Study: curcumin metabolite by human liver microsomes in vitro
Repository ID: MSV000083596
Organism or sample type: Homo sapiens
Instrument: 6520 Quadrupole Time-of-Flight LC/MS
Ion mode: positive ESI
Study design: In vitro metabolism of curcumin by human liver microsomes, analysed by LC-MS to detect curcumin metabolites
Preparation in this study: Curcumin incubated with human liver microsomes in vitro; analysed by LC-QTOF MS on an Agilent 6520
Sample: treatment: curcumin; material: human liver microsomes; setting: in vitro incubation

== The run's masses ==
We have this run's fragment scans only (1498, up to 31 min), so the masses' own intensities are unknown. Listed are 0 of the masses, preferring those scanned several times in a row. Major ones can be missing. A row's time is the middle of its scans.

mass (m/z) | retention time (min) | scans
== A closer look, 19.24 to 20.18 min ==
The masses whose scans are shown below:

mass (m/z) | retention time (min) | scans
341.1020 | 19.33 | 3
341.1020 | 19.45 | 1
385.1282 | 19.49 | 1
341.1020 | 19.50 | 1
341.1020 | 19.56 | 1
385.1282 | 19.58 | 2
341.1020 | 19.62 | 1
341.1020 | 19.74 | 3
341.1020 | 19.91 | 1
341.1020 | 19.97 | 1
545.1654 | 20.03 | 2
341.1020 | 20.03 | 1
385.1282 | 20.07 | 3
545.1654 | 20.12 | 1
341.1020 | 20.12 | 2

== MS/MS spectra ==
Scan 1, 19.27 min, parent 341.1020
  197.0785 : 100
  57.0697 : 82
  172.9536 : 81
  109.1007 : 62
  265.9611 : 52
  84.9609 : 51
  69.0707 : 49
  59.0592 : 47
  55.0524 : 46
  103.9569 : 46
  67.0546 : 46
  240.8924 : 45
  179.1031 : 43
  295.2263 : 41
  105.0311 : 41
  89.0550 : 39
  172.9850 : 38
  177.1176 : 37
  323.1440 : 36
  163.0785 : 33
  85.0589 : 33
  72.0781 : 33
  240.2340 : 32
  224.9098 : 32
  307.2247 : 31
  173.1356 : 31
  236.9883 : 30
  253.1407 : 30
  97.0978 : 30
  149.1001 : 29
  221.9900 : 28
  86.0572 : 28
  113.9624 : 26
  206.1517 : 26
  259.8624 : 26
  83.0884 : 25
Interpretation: By mass alone: 109.1007 C8H13+, 69.0707 C5H9+, 67.0546 C5H7+, 57.0697 C4H9+. Formula: undetermined. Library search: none.

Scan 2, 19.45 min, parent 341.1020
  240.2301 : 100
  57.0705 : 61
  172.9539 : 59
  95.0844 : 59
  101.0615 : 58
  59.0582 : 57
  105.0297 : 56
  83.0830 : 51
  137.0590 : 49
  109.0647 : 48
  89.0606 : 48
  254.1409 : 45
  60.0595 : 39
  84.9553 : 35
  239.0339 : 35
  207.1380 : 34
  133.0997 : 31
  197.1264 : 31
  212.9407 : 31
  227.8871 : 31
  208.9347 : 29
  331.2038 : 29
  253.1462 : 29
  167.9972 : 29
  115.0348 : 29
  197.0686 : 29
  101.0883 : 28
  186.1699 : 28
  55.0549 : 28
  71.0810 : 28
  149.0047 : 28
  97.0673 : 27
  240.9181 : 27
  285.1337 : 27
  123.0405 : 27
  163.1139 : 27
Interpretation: By mass alone: 109.0647 C7H9O+, 57.0705 C4H9+, 55.0549 C4H7+. Formula: undetermined. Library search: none.

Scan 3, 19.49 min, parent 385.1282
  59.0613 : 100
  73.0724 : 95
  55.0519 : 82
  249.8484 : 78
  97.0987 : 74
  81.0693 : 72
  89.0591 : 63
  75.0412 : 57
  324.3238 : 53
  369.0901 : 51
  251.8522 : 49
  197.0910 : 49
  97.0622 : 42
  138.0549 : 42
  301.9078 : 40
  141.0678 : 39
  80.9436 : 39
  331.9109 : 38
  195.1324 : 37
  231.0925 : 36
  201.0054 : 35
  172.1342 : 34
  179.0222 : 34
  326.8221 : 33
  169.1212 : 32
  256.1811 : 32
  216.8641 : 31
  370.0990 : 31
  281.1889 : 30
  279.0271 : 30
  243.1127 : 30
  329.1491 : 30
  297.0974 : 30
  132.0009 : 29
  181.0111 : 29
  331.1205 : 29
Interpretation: Best ion formula, uncertain: C21H21O7+. This scan alone may not settle the call. Much of the strong signal is not assigned to this ion.

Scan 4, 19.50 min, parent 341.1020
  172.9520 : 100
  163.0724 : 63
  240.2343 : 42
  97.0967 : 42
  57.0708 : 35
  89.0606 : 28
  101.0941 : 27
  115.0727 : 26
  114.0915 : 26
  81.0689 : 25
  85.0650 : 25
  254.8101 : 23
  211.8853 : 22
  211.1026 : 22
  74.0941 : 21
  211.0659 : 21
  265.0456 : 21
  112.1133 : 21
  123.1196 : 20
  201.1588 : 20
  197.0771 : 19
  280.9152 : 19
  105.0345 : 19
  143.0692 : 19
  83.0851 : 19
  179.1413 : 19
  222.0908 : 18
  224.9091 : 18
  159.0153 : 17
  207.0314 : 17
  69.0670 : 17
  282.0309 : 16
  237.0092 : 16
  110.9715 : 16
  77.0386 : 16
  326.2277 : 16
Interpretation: By mass alone: 114.0915 C6H12NO+, 85.0650 C5H9O+, 83.0851 C6H11+, 81.0689 C6H9+, 77.0386 C6H5+. Formula: undetermined. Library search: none.

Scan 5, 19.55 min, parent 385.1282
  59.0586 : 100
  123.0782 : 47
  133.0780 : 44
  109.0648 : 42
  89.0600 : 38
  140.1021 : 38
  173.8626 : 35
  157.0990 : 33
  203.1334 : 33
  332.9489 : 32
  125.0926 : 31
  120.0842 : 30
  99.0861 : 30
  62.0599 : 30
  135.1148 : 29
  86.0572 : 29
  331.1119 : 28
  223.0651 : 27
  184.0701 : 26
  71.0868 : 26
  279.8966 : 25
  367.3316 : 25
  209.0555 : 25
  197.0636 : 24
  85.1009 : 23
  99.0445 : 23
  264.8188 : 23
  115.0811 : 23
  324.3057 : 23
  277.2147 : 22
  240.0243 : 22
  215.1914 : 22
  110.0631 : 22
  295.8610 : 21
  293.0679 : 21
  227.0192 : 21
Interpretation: By mass alone: 109.0648 C7H9O+, 99.0445 C5H7O2+, 89.0600 C4H9O2+, 85.1009 C6H13+, 62.0599 C2H8NO+. Often a marker: 89.0600 (polyethylene glycol unit); isomers are possible. Formula: undetermined. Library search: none.

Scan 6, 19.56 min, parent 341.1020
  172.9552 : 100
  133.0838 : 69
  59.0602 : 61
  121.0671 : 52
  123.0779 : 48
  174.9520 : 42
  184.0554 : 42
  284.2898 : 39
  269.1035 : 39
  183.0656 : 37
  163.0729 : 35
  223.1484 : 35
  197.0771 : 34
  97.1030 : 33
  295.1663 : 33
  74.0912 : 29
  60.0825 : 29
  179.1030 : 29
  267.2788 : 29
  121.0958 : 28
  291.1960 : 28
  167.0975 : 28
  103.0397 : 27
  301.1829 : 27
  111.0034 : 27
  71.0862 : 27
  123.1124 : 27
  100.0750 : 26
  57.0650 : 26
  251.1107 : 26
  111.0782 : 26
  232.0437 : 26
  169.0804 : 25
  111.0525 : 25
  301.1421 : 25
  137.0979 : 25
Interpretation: By mass alone: 103.0397 C4H7O3+, 71.0862 C5H11+, 59.0602 C2H7N2+. Formula: undetermined. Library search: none.

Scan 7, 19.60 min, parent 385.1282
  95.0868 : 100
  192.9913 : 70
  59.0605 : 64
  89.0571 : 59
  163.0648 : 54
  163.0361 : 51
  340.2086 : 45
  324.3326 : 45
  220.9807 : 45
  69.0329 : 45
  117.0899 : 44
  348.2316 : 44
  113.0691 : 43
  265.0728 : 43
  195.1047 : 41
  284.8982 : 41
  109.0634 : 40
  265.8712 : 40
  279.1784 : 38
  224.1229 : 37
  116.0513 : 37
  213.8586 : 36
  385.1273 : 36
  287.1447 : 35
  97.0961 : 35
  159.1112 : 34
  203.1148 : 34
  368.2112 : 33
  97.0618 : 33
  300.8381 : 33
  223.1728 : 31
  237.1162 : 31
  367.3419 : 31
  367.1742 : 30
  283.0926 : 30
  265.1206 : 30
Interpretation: Best ion formula, uncertain: C14H21N6O5S+. The call may need more than this one scan.

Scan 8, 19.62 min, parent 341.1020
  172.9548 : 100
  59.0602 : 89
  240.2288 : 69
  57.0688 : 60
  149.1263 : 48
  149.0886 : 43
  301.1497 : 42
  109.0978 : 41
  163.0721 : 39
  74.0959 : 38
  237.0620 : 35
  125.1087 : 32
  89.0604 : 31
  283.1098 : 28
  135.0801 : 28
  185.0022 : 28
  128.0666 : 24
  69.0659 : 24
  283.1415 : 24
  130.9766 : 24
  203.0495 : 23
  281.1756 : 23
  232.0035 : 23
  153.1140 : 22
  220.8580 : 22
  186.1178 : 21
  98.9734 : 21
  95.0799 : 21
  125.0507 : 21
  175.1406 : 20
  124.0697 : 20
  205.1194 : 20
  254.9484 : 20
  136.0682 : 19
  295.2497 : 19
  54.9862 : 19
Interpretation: By mass alone: 89.0604 C4H9O2+, 74.0959 C4H12N+, 59.0602 C2H7N2+, 57.0688 C4H9+. Often a marker: 89.0604 (polyethylene glycol unit); isomers are possible. Formula: undetermined. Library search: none.

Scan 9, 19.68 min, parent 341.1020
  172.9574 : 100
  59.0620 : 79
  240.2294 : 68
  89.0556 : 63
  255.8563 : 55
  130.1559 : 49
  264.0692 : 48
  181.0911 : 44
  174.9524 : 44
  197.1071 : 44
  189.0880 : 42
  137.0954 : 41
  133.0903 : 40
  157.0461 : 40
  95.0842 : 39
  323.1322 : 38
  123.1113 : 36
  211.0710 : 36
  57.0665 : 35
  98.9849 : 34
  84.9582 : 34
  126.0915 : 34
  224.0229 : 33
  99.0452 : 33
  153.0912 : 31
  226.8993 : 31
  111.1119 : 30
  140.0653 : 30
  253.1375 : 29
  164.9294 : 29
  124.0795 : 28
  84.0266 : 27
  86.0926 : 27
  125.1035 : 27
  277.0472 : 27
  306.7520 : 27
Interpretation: By mass alone: 126.0915 C7H12NO+. Formula: undetermined. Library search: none.

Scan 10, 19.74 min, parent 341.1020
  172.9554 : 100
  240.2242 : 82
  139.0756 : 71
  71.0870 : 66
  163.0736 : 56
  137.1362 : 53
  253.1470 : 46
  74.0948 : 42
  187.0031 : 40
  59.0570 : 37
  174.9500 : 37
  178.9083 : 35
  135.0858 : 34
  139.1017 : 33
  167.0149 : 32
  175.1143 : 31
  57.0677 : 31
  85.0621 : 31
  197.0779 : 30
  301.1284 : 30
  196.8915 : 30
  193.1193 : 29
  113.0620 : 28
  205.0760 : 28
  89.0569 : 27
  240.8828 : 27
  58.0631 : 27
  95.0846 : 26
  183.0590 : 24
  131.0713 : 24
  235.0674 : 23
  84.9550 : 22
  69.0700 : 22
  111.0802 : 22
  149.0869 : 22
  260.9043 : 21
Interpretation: Best ion formula, uncertain: C19H17O6+. Much of the strong signal is not assigned to this ion.

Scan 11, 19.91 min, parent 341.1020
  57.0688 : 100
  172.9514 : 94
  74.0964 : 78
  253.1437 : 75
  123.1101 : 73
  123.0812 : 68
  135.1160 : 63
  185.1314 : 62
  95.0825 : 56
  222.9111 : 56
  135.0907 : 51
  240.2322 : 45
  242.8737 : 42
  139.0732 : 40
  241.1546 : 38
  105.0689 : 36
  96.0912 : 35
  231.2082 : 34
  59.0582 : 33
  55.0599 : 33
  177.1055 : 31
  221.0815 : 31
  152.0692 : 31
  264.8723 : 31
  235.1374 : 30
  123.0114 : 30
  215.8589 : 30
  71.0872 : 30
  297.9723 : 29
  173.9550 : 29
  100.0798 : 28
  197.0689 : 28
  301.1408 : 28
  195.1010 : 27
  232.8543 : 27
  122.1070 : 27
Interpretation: By mass alone: 135.1160 C10H15+, 135.0907 C8H11N2+, 105.0689 C8H9+, 74.0964 C4H12N+, 57.0688 C4H9+. Formula: undetermined. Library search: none.

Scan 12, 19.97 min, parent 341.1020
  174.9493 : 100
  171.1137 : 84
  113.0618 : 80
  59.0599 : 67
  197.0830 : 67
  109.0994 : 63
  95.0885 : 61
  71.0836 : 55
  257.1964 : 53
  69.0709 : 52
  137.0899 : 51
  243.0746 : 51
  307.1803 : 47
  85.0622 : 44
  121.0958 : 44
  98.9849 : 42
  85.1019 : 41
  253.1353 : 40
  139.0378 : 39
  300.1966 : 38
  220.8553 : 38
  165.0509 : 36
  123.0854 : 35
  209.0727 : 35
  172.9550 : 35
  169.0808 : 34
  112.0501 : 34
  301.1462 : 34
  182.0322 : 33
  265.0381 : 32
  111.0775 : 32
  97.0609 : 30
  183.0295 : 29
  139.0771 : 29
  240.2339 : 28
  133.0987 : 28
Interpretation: By mass alone: 121.0958 C4H13N2O2+, 85.1019 C6H13+, 59.0599 C2H7N2+. Formula: undetermined. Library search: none.

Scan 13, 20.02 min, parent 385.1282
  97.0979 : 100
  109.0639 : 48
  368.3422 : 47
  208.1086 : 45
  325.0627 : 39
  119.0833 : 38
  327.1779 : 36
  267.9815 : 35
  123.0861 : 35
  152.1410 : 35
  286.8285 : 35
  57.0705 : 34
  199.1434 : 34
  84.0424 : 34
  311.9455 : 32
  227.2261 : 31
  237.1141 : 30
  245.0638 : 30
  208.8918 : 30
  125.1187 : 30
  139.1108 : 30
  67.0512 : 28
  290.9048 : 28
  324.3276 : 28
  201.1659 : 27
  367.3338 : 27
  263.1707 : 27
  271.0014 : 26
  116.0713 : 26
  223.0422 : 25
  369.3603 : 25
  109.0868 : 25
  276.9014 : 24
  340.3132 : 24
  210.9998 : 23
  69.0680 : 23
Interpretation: By mass alone: 116.0713 C5H10NO2+, 57.0705 C4H9+. Formula: undetermined. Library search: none.

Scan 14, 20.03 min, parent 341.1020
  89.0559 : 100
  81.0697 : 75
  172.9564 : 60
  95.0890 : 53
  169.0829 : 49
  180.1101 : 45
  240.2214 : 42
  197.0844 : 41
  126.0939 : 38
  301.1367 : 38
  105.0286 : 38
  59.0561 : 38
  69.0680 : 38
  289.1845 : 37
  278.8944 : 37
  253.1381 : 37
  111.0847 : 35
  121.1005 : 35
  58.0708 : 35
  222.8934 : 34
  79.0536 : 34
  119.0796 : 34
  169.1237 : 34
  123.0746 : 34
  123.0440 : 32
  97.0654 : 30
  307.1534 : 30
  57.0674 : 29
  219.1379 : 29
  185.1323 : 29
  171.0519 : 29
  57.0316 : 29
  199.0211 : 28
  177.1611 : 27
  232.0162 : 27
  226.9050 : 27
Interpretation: By mass alone: 123.0440 C7H7O2+, 121.1005 C9H13+, 97.0654 C6H9O+, 81.0697 C6H9+, 79.0536 C6H7+. Formula: undetermined. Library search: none.

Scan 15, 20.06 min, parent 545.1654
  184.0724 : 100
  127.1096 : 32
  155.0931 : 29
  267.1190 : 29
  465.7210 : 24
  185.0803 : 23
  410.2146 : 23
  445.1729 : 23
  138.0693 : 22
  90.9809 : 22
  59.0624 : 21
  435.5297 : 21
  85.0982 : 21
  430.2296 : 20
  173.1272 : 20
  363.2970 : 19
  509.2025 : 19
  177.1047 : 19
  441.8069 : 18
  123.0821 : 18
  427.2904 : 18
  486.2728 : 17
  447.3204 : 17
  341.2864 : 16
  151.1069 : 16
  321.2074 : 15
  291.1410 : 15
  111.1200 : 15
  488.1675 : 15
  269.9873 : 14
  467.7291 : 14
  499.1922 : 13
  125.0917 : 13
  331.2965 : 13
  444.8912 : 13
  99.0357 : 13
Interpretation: Formula candidates: C24H34KN4O4S2+, score 0.61. If right, neutral C24H34N4O4S2, [M+K]+. Assuming C24H34KN4O4S2+: assigned ions: 488.1675 C24H30N3O4S2+, 321.2074 C20H25N4+, 269.9873 C10H8NO4S2+, 177.1047 C7H17N2OS+, 173.1272 C8H17N2O2+, 151.1069 C5H15N2O3+, 138.0693 C3H12N3OS+. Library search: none.

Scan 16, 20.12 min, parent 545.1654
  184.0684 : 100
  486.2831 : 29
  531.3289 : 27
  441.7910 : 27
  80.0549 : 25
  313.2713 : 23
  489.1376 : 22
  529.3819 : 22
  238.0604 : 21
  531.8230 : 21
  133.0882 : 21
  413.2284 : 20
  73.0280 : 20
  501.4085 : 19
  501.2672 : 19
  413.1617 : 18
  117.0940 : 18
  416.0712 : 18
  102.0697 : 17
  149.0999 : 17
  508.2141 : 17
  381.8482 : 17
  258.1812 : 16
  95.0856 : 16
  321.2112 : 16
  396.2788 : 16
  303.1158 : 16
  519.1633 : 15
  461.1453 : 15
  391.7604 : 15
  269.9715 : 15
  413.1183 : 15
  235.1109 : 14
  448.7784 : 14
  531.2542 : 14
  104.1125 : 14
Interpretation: By mass alone: 95.0856 C7H11+, 73.0280 C3H5O2+. Formula: undetermined. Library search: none.

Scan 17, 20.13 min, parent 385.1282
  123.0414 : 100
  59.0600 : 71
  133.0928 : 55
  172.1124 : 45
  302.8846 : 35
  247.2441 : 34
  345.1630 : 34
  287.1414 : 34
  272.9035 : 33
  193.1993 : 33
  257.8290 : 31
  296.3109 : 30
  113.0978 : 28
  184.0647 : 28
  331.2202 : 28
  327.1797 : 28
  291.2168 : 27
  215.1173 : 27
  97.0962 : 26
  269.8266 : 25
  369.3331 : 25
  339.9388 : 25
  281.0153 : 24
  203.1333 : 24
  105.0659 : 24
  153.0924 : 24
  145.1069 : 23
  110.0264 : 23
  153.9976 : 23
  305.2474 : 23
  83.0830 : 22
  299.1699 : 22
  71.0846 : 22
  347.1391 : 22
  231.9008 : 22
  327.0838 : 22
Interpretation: Best ion formula, uncertain: C21H21O7+. Much of the strong signal is not assigned to this ion.

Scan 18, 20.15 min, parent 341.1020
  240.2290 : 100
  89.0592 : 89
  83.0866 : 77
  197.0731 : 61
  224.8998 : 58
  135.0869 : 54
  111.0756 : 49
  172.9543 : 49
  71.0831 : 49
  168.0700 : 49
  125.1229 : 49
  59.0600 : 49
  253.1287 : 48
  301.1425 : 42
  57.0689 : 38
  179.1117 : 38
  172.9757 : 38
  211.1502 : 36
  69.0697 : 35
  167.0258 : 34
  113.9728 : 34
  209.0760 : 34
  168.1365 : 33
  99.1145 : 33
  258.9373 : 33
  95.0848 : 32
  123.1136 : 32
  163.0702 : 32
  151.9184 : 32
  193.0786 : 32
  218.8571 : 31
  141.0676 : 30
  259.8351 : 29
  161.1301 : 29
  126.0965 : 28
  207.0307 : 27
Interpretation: By mass alone: 95.0848 C7H11+, 89.0592 C4H9O2+, 69.0697 C5H9+, 59.0600 C2H7N2+, 57.0689 C4H9+. Often a marker: 89.0592 (polyethylene glycol unit); isomers are possible. Formula: undetermined. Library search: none.

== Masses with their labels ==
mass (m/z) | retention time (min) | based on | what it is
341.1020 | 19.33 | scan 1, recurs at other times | no label (perhaps background, or a peak's tail)
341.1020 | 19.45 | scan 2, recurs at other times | no label (perhaps background, or a peak's tail)
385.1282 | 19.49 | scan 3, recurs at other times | tentatively C21H21O7+ (the spectrum may be mixed) (perhaps background, or a peak's tail)
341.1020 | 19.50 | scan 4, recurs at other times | no label (perhaps background, or a peak's tail)
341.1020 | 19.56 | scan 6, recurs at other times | no label (perhaps background, or a peak's tail)
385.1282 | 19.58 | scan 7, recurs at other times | tentatively C14H21N6O5S+ (perhaps background, or a peak's tail)
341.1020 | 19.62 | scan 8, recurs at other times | no label (perhaps background, or a peak's tail)
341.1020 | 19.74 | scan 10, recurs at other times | tentatively C19H17O6+ (the spectrum may be mixed) (perhaps background, or a peak's tail)
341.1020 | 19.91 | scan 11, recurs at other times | no label (perhaps background, or a peak's tail)
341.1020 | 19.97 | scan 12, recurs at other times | no label (perhaps background, or a peak's tail)
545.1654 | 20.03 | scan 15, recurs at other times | no label (perhaps background, or a peak's tail)
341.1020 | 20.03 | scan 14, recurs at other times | no label (perhaps background, or a peak's tail)
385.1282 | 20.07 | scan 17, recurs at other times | tentatively C21H21O7+ (the spectrum may be mixed) (perhaps background, or a peak's tail)
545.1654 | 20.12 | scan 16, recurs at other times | no label (perhaps background, or a peak's tail)
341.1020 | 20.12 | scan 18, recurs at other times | no label (perhaps background, or a peak's tail)